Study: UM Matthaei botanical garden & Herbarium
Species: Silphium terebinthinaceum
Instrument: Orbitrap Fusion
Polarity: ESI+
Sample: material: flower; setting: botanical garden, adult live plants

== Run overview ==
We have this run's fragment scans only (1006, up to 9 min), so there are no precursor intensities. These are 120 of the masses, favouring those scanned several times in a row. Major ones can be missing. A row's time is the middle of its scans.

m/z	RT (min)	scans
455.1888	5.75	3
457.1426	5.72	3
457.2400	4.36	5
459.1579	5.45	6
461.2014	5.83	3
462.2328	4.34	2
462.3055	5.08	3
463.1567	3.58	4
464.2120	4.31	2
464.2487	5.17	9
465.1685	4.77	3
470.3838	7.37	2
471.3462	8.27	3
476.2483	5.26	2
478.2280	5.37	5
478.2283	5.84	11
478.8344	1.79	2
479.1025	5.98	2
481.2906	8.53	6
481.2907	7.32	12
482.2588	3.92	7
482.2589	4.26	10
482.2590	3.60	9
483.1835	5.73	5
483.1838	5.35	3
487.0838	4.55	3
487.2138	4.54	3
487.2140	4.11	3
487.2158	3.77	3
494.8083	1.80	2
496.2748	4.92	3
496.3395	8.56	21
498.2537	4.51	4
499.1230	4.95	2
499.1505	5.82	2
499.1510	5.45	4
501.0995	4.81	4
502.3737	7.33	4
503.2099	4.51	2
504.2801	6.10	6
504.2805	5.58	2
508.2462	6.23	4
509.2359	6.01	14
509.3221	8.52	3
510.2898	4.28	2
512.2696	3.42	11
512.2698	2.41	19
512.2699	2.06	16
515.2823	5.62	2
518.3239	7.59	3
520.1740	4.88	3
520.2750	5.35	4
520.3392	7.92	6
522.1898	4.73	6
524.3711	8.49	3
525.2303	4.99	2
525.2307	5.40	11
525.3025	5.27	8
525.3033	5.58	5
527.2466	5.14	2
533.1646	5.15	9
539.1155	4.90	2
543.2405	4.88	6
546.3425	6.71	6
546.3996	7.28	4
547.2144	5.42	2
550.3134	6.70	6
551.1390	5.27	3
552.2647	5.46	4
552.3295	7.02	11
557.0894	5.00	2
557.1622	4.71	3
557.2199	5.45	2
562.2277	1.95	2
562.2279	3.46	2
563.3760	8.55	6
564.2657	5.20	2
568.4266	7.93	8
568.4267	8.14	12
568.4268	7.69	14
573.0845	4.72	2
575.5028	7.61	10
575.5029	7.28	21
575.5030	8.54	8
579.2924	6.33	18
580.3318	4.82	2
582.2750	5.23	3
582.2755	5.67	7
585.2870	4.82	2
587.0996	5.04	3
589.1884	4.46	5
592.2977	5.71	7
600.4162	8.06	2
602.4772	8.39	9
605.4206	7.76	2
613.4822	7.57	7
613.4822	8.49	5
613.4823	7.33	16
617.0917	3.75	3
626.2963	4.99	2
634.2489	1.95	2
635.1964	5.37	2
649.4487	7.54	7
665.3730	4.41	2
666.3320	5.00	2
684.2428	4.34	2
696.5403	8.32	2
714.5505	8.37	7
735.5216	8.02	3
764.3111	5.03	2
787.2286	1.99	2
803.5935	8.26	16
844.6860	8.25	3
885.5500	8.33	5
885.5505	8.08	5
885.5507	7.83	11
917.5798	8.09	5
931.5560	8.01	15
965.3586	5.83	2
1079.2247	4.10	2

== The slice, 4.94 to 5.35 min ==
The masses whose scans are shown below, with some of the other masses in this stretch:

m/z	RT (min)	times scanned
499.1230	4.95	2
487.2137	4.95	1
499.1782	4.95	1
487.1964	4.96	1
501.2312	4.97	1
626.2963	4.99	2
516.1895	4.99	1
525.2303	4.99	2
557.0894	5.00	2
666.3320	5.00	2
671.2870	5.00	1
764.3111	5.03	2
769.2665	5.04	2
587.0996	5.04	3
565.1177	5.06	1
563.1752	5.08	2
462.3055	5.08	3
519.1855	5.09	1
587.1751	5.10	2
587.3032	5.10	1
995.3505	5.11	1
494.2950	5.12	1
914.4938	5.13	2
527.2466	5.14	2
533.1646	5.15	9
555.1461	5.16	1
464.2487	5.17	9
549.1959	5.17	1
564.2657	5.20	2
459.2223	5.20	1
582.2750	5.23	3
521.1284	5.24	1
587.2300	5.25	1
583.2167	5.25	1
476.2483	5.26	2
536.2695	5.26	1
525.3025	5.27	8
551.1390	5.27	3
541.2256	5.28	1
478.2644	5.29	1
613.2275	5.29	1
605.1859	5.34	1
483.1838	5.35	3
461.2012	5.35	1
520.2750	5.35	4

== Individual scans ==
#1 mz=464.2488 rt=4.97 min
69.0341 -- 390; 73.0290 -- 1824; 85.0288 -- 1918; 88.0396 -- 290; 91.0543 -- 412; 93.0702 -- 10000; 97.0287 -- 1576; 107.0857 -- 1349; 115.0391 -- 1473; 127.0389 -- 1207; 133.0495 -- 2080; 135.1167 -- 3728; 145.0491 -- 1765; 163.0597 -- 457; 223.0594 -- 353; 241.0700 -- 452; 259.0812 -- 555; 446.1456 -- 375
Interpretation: Ion C21H38NO10+, likely [M+NH4]+ of C21H34O10; structure open. Class: Prenol lipids.
Peak assignments: 259.0812 C11H15O7+; 241.0700 C11H13O6+; 163.0597 C6H11O5+; 145.0491 C6H9O4+; 135.1167 C10H15+; 133.0495 C5H9O4+; 127.0389 C6H7O3+; 115.0391 C5H7O3+; 107.0857 C8H11+; 97.0287 C5H5O2+; 93.0702 C7H9+; 91.0543 C7H7+; 85.0288 C4H5O2+; 73.0290 C3H5O2+
Chance of each structure for C21H34O10 [M+NH4]+: CC1(C)C2CC=C(COC3OC(COC4OCC(O)(CO)C4O)C(O)C(O)C3O)C1C2: 0.07; CC1(C)C2CC=C(COC3OC(COC4OC(CO)C(O)C4O)C(O)C(O)C3O)C1C2: 0.06; CC1(C)C2C=C(COC3OC(COC4OCC(O)(CO)C4O)C(O)C(O)C3O)CC1C2: 0.06; CC1(C)C2CC=C(COC3OC(COC4OCC(O)C(O)C4O)C(O)C(O)C3O)C1C2: 0.05; something else: 0.76

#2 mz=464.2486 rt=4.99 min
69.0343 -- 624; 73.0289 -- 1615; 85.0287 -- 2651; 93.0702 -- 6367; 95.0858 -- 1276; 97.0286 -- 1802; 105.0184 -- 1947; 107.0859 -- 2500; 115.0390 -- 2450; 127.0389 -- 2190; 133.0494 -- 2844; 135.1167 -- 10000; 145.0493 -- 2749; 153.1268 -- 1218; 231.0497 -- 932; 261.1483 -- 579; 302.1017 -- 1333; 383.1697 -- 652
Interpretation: Ion C21H38NO10+, likely [M+NH4]+ of C21H34O10; structure open.
Peak assignments: 383.1697 C19H27O8+; 231.0497 C9H11O7+; 153.1268 C10H17O+; 145.0493 C6H9O4+; 135.1167 C10H15+; 133.0494 C5H9O4+; 127.0389 C6H7O3+; 115.0390 C5H7O3+; 107.0859 C8H11+; 105.0184 C3H5O4+; 97.0286 C5H5O2+; 95.0858 C7H11+; 93.0702 C7H9+; 85.0287 C4H5O2+; 73.0289 C3H5O2+; 69.0343 C4H5O+
Chance of each structure for C21H34O10 [M+NH4]+: CC1(C)C2CC=C(COC3OC(COC4OCC(O)(CO)C4O)C(O)C(O)C3O)C1C2: 0.07; CC1(C)C2CC=C(COC3OC(COC4OC(CO)C(O)C4O)C(O)C(O)C3O)C1C2: 0.06; CC1(C)C2C=C(COC3OC(COC4OCC(O)(CO)C4O)C(O)C(O)C3O)CC1C2: 0.06; CC1(C)C2CC=C(COC3OC(COC4OCC(O)C(O)C4O)C(O)C(O)C3O)C1C2: 0.05; something else: 0.76

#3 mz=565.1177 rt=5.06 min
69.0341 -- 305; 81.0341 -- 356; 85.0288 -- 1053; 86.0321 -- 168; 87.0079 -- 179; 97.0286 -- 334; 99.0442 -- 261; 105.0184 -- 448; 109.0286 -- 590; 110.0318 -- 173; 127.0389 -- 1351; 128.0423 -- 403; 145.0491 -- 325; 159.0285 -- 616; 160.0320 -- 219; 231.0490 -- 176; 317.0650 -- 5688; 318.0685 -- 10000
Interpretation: Ion C25H25O15+, likely [M+H]+ of C25H24O15; structure open.

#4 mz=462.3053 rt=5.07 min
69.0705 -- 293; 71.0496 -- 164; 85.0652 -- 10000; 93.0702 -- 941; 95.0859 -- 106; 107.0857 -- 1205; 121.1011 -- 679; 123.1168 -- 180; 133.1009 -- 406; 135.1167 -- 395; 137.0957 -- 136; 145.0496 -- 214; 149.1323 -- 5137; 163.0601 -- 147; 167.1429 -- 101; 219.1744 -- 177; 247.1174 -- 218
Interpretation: Ion C23H44NO8+, likely [M+NH4]+ of C23H40O8; structure open.
Peak assignments: 149.1323 C11H17+; 133.1009 C10H13+; 121.1011 C9H13+; 107.0857 C8H11+; 93.0702 C7H9+; 85.0652 C5H9O+

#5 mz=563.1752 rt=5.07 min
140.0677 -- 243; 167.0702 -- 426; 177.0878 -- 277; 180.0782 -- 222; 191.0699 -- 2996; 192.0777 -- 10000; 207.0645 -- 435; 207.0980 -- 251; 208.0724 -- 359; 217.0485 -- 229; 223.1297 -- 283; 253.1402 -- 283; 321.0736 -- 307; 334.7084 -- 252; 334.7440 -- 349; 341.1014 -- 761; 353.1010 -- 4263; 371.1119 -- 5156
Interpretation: Ion C27H31O13+, likely [M+H]+ of C27H30O13; structure open.
Peak assignments: 371.1119 C20H19O7+ (loss of C7H12O6); 353.1010 C20H17O6+; 341.1014 C19H17O6+; 207.0645 C11H11O4+; 192.0777 C11H12O3+•; 191.0699 C11H11O3+; 167.0702 C9H11O3+

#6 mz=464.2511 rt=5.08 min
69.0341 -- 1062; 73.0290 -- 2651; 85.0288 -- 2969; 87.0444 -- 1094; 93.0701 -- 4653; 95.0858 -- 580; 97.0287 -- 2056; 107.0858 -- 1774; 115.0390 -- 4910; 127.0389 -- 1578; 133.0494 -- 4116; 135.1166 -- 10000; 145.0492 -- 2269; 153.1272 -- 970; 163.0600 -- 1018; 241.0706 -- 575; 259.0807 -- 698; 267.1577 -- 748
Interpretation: By mass alone: 163.0600 C6H11O5+, 153.1272 C10H17O+, 145.0492 C6H9O4+, 135.1166 C10H15+, 133.0494 C5H9O4+, 127.0389 C6H7O3+, 115.0390 C5H7O3+, 107.0858 C8H11+, 97.0287 C5H5O2+, 95.0858 C7H11+, 93.0701 C7H9+, 87.0444 C4H7O2+, 85.0288 C4H5O2+.

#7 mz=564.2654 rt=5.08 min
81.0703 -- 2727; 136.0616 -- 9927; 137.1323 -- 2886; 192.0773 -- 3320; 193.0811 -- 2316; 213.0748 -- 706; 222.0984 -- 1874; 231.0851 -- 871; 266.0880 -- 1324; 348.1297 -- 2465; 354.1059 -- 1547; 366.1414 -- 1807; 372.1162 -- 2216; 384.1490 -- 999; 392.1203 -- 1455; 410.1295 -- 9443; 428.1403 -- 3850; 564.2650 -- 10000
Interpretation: By mass alone: 137.1323 C10H17+, 136.0616 C5H6N5+, 81.0703 C6H9+. Possible markers: 136.0616 (protonated adenine). Formula candidates: C26H38N5O9+ 0.15.

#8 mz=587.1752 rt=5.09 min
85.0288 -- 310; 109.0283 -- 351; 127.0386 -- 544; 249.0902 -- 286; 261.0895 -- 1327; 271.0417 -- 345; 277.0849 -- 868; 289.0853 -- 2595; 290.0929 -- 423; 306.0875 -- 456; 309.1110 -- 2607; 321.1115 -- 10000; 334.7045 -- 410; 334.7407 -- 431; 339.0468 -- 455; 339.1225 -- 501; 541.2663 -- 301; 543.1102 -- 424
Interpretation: The ion is C29H31O13+.
Peak assignments: 339.1225 C20H19O5+; 321.1115 C20H17O4+; 309.1110 C19H17O4+; 289.0853 C19H13O3+; 277.0849 C18H13O3+; 127.0386 C6H7O3+

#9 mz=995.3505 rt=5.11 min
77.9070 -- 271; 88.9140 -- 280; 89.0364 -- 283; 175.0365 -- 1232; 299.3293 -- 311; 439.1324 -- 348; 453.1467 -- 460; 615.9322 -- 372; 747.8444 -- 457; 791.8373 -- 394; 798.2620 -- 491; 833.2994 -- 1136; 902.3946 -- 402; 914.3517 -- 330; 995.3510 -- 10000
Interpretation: Ion C48H60NaO21+, likely [M+Na]+ of C48H60O21; structure open. Class: Lignan glycosides. This scan alone may not settle the call.
Peak assignments: 995.3510 C48H60NaO21+ (precursor); 833.2994 C42H50NaO16+ (loss of C6H10O5); 453.1467 C30H22NaO3+; 439.1324 C31H19O3+; 175.0365 C8H8NaO3+
Chance of each structure for C48H60O21 [M+Na]+: COc1cc(C(O)C(CO)Oc2c(OC)cc(C3OCC4C(c5cc(OC)c(OC(CO)C(O)c6ccc(OC7OC(CO)C(O)C(O)C7O)c(OC)c6)c(OC)c5)OCC34)cc2OC)ccc1O (in silico): 0.06; COc1cc(C(O)C(CO)Oc2c(OC)cc(C3CC4OC(c5cc(OC)c(OC(CO)C(O)c6ccc(OC7OC(CO)C(O)C(O)C7O)c(OC)c6)c(OC)c5)CC4O3)cc2OC)ccc1O (in silico): 0.05; something else: 0.89

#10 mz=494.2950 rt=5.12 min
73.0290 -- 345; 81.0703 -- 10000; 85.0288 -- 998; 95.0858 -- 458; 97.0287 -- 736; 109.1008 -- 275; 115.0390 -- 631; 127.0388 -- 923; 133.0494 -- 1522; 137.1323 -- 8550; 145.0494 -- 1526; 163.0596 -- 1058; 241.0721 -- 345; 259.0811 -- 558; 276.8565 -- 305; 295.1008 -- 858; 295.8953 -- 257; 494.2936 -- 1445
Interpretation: Ion C23H44NO10+, likely [M+NH4]+ of C23H40O10; structure open.
Peak assignments: 494.2936 C23H44NO10+ (precursor); 259.0811 C11H15O7+; 163.0596 C6H11O5+; 145.0494 C6H9O4+; 137.1323 C10H17+; 133.0494 C5H9O4+; 127.0388 C6H7O3+; 115.0390 C5H7O3+; 97.0287 C5H5O2+; 95.0858 C7H11+; 85.0288 C4H5O2+; 81.0703 C6H9+

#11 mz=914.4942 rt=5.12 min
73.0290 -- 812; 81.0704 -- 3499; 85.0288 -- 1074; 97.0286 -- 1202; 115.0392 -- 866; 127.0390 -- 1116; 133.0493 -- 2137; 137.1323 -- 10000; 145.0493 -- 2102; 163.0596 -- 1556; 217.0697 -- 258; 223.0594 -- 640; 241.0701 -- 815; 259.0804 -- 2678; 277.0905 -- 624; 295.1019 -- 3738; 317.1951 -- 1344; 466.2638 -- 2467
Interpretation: Ion formula probably C42H76NO20+.
Peak assignments: 466.2638 C21H40NO10+; 317.1951 C16H29O6+; 295.1019 C11H19O9+; 259.0804 C11H15O7+; 241.0701 C11H13O6+; 223.0594 C11H11O5+; 163.0596 C6H11O5+; 145.0493 C6H9O4+; 137.1323 C10H17+; 133.0493 C5H9O4+; 127.0390 C6H7O3+; 115.0392 C5H7O3+; 97.0286 C5H5O2+; 85.0288 C4H5O2+; 81.0704 C6H9+; 73.0290 C3H5O2+

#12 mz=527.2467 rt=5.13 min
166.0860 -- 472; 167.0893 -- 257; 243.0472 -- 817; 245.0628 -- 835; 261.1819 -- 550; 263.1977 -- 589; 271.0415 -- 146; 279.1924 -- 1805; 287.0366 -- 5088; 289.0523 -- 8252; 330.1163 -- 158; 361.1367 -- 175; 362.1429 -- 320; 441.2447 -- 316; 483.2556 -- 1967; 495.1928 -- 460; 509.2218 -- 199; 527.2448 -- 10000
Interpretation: Ion C24H40NaO11+, likely [M+Na]+ of C24H40O11; structure open.
Peak assignments: 527.2448 C24H40NaO11+ (precursor); 483.2556 C23H40NaO9+ (loss of CO2); 289.0523 C9H14NaO9+; 287.0366 C9H12NaO9+; 279.1924 C15H28NaO3+; 263.1977 C15H28NaO2+; 261.1819 C15H26NaO2+; 245.0628 C8H14NaO7+; 243.0472 C8H12NaO7+

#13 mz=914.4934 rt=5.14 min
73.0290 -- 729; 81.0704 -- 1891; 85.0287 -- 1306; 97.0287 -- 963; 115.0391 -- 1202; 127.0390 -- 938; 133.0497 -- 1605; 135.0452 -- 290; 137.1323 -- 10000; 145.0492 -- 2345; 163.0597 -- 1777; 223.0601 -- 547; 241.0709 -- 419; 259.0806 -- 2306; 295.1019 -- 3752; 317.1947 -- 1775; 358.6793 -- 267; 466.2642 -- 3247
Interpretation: Ion formula probably C42H76NO20+.
Peak assignments: 466.2642 C21H40NO10+; 295.1019 C11H19O9+; 259.0806 C11H15O7+; 241.0709 C11H13O6+; 223.0601 C11H11O5+; 163.0597 C6H11O5+; 145.0492 C6H9O4+; 137.1323 C10H17+; 133.0497 C5H9O4+; 127.0390 C6H7O3+; 115.0391 C5H7O3+; 97.0287 C5H5O2+; 85.0287 C4H5O2+; 81.0704 C6H9+; 73.0290 C3H5O2+

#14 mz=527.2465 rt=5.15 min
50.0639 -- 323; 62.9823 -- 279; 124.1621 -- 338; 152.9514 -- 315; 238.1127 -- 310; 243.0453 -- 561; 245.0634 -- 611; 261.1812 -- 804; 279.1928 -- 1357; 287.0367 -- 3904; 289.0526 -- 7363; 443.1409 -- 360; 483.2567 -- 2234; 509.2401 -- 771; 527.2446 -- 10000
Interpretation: Ion C24H40NaO11+, likely [M+Na]+ of C24H40O11; structure open.
Peak assignments: 527.2446 C24H40NaO11+ (precursor); 483.2567 C23H40NaO9+ (loss of CO2); 289.0526 C9H14NaO9+; 287.0367 C9H12NaO9+; 279.1928 C15H28NaO3+; 245.0634 C8H14NaO7+

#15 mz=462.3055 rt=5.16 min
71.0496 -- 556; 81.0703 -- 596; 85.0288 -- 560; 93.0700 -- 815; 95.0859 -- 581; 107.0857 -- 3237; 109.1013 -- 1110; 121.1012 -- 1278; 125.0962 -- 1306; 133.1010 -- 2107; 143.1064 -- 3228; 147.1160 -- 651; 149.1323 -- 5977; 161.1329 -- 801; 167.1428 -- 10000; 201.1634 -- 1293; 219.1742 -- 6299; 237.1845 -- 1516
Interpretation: Ion C23H44NO8+, likely [M+NH4]+ of C23H40O8; structure open.
Peak assignments: 237.1845 C15H25O2+; 219.1742 C15H23O+; 201.1634 C15H21+; 167.1428 C11H19O+; 161.1329 C12H17+; 149.1323 C11H17+; 147.1160 C11H15+; 143.1064 C8H15O2+; 133.1010 C10H13+; 125.0962 C8H13O+; 121.1012 C9H13+; 109.1013 C8H13+; 107.0857 C8H11+; 95.0859 C7H11+; 93.0700 C7H9+; 85.0288 C4H5O2+; 81.0703 C6H9+; 71.0496 C4H7O+

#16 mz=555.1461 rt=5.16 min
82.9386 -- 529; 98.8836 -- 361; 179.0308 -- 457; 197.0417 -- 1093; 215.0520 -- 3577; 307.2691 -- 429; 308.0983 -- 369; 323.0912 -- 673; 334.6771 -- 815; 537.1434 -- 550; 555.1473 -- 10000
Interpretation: Ion C26H28NaO12+, likely [M+Na]+ of C26H28O12; structure open.
Peak assignments: 555.1473 C26H28NaO12+ (precursor); 323.0912 C19H15O5+; 215.0520 C7H12NaO6+; 197.0417 C7H10NaO5+; 179.0308 C7H8NaO4+

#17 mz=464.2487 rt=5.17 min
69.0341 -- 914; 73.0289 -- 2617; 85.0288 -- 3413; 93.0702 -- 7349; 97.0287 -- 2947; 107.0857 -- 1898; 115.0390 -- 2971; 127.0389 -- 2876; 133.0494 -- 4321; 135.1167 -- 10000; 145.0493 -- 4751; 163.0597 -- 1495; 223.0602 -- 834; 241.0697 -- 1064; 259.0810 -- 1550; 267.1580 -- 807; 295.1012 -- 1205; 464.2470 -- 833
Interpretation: Ion C21H38NO10+, likely [M+NH4]+ of C21H34O10; structure open. Class: Prenol lipids.
Peak assignments: 464.2470 C21H38NO10+ (precursor); 267.1580 C15H23O4+ (loss of C6H15NO6); 259.0810 C11H15O7+; 241.0697 C11H13O6+; 223.0602 C11H11O5+; 163.0597 C6H11O5+; 145.0493 C6H9O4+; 135.1167 C10H15+; 133.0494 C5H9O4+; 127.0389 C6H7O3+; 115.0390 C5H7O3+; 107.0857 C8H11+; 97.0287 C5H5O2+; 93.0702 C7H9+; 85.0288 C4H5O2+; 73.0289 C3H5O2+; 69.0341 C4H5O+
Chance of each structure for C21H34O10 [M+NH4]+: CC1(C)C2CC=C(COC3OC(COC4OCC(O)(CO)C4O)C(O)C(O)C3O)C1C2: 0.07; CC1(C)C2CC=C(COC3OC(COC4OC(CO)C(O)C4O)C(O)C(O)C3O)C1C2: 0.06; CC1(C)C2C=C(COC3OC(COC4OCC(O)(CO)C4O)C(O)C(O)C3O)CC1C2: 0.06; CC1(C)C2CC=C(COC3OC(COC4OCC(O)C(O)C4O)C(O)C(O)C3O)C1C2: 0.05; something else: 0.76

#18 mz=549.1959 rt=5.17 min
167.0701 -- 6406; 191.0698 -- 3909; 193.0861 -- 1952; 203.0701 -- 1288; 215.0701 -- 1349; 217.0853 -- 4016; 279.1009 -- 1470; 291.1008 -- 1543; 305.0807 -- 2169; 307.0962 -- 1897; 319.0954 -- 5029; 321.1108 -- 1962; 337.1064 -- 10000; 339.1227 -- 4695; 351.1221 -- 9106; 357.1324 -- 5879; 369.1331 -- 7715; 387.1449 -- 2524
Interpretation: Tentatively COc1cc(C2Oc3c(OC)cc(C=CC=O)cc3C2COC2OC(CO)C(O)C(O)C2O)cc(OC)c1O or a related isomer (C27H32O12, [M+H]+).
Peak assignments: 369.1331 C21H21O6+ (loss of C6H12O6); 357.1324 C20H21O6+ (loss of C7H12O6); 351.1221 C21H19O5+ (loss of C6H14O7); 339.1227 C20H19O5+; 337.1064 C20H17O5+; 307.0962 C19H15O4+; 291.1008 C19H15O3+; 279.1009 C18H15O3+; 217.0853 C13H13O3+; 215.0701 C13H11O3+; 203.0701 C12H11O3+; 193.0861 C11H13O3+; 191.0698 C11H11O3+; 167.0701 C9H11O3+
Chance of each structure for C27H32O12 [M+H]+: COc1cc(C2Oc3c(OC)cc(C=CC=O)cc3C2COC2OC(CO)C(O)C(O)C2O)cc(OC)c1O: 0.27; something else: 0.73

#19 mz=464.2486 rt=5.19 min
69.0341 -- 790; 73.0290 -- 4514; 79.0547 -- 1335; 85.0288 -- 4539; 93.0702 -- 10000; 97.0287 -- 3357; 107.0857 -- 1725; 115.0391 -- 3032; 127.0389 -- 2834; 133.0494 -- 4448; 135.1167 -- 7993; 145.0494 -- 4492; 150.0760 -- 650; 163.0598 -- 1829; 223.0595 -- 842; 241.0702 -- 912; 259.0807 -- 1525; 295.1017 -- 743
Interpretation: Ion C21H38NO10+, likely [M+NH4]+ of C21H34O10; structure open.
Peak assignments: 295.1017 C11H19O9+ (loss of C10H19NO); 259.0807 C11H15O7+; 241.0702 C11H13O6+; 223.0595 C11H11O5+; 163.0598 C6H11O5+; 150.0760 C5H12NO4+; 145.0494 C6H9O4+; 135.1167 C10H15+; 133.0494 C5H9O4+; 127.0389 C6H7O3+; 115.0391 C5H7O3+; 107.0857 C8H11+; 97.0287 C5H5O2+; 93.0702 C7H9+; 85.0288 C4H5O2+; 79.0547 C6H7+; 73.0290 C3H5O2+; 69.0341 C4H5O+
Chance of each structure for C21H34O10 [M+NH4]+: CC1(C)C2CC=C(COC3OC(COC4OCC(O)(CO)C4O)C(O)C(O)C3O)C1C2: 0.07; CC1(C)C2CC=C(COC3OC(COC4OC(CO)C(O)C4O)C(O)C(O)C3O)C1C2: 0.06; CC1(C)C2C=C(COC3OC(COC4OCC(O)(CO)C4O)C(O)C(O)C3O)CC1C2: 0.06; CC1(C)C2CC=C(COC3OC(COC4OCC(O)C(O)C4O)C(O)C(O)C3O)C1C2: 0.05; something else: 0.76

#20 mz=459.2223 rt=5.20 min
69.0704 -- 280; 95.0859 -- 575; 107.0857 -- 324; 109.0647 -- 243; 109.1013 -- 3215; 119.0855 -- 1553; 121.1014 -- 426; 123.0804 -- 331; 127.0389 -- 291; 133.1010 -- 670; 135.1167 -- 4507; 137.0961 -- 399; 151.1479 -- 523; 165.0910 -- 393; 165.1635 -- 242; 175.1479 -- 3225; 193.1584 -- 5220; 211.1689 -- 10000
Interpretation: Tentatively CC1=CC(=O)CC(C)(C)C1CCC(C)OC1OC(COC(=O)CC(=O)O)C(O)C(O)C1O or a related isomer (C22H34O10, [M+H]+).
Peak assignments: 211.1689 C13H23O2+; 193.1584 C13H21O+; 175.1479 C13H19+; 151.1479 C11H19+; 135.1167 C10H15+; 133.1010 C10H13+; 121.1014 C9H13+; 119.0855 C9H11+; 109.1013 C8H13+; 95.0859 C7H11+

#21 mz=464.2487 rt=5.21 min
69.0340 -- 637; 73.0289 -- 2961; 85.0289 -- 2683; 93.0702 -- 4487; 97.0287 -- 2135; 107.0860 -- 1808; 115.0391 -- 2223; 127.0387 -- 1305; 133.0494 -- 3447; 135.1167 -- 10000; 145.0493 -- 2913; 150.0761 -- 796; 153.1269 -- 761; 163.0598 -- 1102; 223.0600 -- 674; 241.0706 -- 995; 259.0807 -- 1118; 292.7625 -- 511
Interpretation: Ion C21H38NO10+, likely [M+NH4]+ of C21H34O10; structure open. Class: Prenol lipids.
Peak assignments: 259.0807 C11H15O7+; 241.0706 C11H13O6+; 223.0600 C11H11O5+; 163.0598 C6H11O5+; 153.1269 C10H17O+; 150.0761 C5H12NO4+; 145.0493 C6H9O4+; 135.1167 C10H15+; 133.0494 C5H9O4+; 127.0387 C6H7O3+; 115.0391 C5H7O3+; 107.0860 C8H11+; 97.0287 C5H5O2+; 93.0702 C7H9+; 85.0289 C4H5O2+; 73.0289 C3H5O2+; 69.0340 C4H5O+
Chance of each structure for C21H34O10 [M+NH4]+: CC1(C)C2CC=C(COC3OC(COC4OCC(O)(CO)C4O)C(O)C(O)C3O)C1C2: 0.07; CC1(C)C2CC=C(COC3OC(COC4OC(CO)C(O)C4O)C(O)C(O)C3O)C1C2: 0.06; CC1(C)C2C=C(COC3OC(COC4OCC(O)(CO)C4O)C(O)C(O)C3O)CC1C2: 0.06; CC1(C)C2CC=C(COC3OC(COC4OCC(O)C(O)C4O)C(O)C(O)C3O)C1C2: 0.05; something else: 0.76

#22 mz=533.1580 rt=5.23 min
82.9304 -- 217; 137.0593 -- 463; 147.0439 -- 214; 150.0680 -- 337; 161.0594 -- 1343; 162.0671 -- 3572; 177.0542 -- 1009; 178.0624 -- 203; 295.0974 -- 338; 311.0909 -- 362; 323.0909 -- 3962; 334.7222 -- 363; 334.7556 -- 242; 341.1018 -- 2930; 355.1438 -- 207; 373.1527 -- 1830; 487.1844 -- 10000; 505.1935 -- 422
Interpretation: Appears at about the same time as scan 16, and together they fit one molecule, C26H28O12, as [M+Na]+ there and [M+H]+ here. From this scan alone: Formula candidates: C25H29N2O9S+ 0.42.

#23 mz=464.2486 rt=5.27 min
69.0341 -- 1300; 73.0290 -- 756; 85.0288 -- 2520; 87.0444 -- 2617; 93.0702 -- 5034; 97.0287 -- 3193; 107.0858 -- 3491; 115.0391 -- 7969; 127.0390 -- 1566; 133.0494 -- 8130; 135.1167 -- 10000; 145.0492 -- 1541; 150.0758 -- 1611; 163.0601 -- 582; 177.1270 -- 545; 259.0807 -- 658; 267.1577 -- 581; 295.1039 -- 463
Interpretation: Ion C21H38NO10+, likely [M+NH4]+ of C21H34O10; structure open.
Peak assignments: 259.0807 C11H15O7+; 177.1270 C12H17O+; 163.0601 C6H11O5+; 150.0758 C5H12NO4+; 145.0492 C6H9O4+; 135.1167 C10H15+; 133.0494 C5H9O4+; 127.0390 C6H7O3+; 115.0391 C5H7O3+; 107.0858 C8H11+; 97.0287 C5H5O2+; 93.0702 C7H9+; 87.0444 C4H7O2+; 85.0288 C4H5O2+; 73.0290 C3H5O2+; 69.0341 C4H5O+
Chance of each structure for C21H34O10 [M+NH4]+: CC1(C)C2CC=C(COC3OC(COC4OCC(O)(CO)C4O)C(O)C(O)C3O)C1C2: 0.07; CC1(C)C2CC=C(COC3OC(COC4OC(CO)C(O)C4O)C(O)C(O)C3O)C1C2: 0.06; CC1(C)C2C=C(COC3OC(COC4OCC(O)(CO)C4O)C(O)C(O)C3O)CC1C2: 0.06; CC1(C)C2CC=C(COC3OC(COC4OCC(O)C(O)C4O)C(O)C(O)C3O)C1C2: 0.05; something else: 0.76

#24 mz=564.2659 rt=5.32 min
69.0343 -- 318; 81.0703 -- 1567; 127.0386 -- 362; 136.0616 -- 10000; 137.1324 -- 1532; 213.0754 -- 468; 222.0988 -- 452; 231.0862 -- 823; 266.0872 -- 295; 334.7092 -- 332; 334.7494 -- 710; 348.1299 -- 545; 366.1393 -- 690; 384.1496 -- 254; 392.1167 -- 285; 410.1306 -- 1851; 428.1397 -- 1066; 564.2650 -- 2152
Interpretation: The ion is C25H42NO13+. This scan alone may not settle the call.

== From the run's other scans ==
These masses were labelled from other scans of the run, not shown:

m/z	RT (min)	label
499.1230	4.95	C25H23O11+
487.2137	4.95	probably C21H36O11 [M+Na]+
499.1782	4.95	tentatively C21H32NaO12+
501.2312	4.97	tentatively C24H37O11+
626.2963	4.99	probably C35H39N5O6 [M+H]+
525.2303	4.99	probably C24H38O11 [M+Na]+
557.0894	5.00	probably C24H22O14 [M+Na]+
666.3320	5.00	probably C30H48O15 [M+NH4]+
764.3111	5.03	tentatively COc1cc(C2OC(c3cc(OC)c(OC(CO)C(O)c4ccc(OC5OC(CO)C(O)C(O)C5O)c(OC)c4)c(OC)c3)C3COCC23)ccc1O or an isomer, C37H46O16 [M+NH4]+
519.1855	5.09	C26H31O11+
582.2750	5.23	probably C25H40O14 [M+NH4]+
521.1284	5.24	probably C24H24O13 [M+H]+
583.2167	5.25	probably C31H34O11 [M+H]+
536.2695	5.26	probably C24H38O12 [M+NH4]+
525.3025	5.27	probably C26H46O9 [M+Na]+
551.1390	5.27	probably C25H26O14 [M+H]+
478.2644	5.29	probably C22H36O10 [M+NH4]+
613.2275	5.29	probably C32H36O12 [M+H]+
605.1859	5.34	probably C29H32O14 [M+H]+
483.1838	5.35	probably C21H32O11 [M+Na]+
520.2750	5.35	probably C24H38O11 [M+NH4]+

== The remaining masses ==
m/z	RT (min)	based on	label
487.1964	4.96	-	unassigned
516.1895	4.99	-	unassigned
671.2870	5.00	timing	probably [M+Na]+ of the molecule that gives 666.3320 (C30H48O15)
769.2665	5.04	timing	probably [M+Na]+ of the molecule that gives 764.3111 (C37H46O16)
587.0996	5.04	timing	probably [M+Na]+ of the molecule that gives 565.1177 (C25H24O15)
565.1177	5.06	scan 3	probably C25H24O15 [M+H]+
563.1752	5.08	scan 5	probably C27H30O13 [M+H]+
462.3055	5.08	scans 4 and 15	probably C23H40O8 [M+NH4]+
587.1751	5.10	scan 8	C29H31O13+
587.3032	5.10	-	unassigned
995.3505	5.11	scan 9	probably C48H60O21 [M+Na]+
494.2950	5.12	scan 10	probably C23H40O10 [M+NH4]+
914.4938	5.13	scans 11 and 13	tentatively C42H76NO20+
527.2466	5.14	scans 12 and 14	probably C24H40O11 [M+Na]+
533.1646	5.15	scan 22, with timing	probably [M+H]+ of the molecule that gives 555.1461 (C26H28O12)
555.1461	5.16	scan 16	probably C26H28O12 [M+Na]+
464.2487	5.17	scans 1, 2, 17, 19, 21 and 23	probably C21H34O10 [M+NH4]+
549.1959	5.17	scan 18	tentatively COc1cc(C2Oc3c(OC)cc(C=CC=O)cc3C2COC2OC(CO)C(O)C(O)C2O)cc(OC)c1O or an isomer, C27H32O12 [M+H]+
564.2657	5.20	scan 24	probably C25H42NO13+
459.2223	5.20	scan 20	tentatively CC1=CC(=O)CC(C)(C)C1CCC(C)OC1OC(COC(=O)CC(=O)O)C(O)C(O)C1O or an isomer, C22H34O10 [M+H]+
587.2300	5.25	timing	probably [M+Na]+ of the molecule that gives 582.2750 (C25H40O14)
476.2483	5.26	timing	probably [M+NH4]+ of the molecule that gives 459.2223 (C22H34O10)
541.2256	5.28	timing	probably [M+Na]+ of the molecule that gives 536.2695 (C24H38O12)
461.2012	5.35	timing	probably [M+H]+ of the molecule that gives 483.1838 (C21H32O11)

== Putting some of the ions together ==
- At 5.00 min, 2 masses probably come from one molecule, C30H48O15: 666.3320 [M+NH4]+ and 671.2870 [M+Na]+.
- At 5.03 min, 2 masses probably come from one molecule, tentatively COc1cc(C2OC(c3cc(OC)c(OC(CO)C(O)c4ccc(OC5OC(CO)C(O)C(O)C5O)c(OC)c4)c(OC)c3)C3COCC23)ccc1O or an isomer (C37H46O16): 764.3111 [M+NH4]+ and 769.2665 [M+Na]+.
- At 5.06 min, 2 masses probably come from one molecule, C25H24O15: 565.1177 [M+H]+ and 587.0996 [M+Na]+.
- At 5.16 min, 2 masses probably come from one molecule, C26H28O12: 555.1461 [M+Na]+ and 533.1646 [M+H]+.
- At 5.20 min, 2 masses probably come from one molecule, tentatively CC1=CC(=O)CC(C)(C)C1CCC(C)OC1OC(COC(=O)CC(=O)O)C(O)C(O)C1O or an isomer (C22H34O10): 459.2223 [M+H]+ and 476.2483 [M+NH4]+.
- At 5.23 min, 2 masses probably come from one molecule, C25H40O14: 582.2750 [M+NH4]+ and 587.2300 [M+Na]+.
- At 5.26 min, 2 masses probably come from one molecule, C24H38O12: 536.2695 [M+NH4]+ and 541.2256 [M+Na]+.
- At 5.35 min, 2 masses probably come from one molecule, C21H32O11: 483.1838 [M+Na]+ and 461.2012 [M+H]+.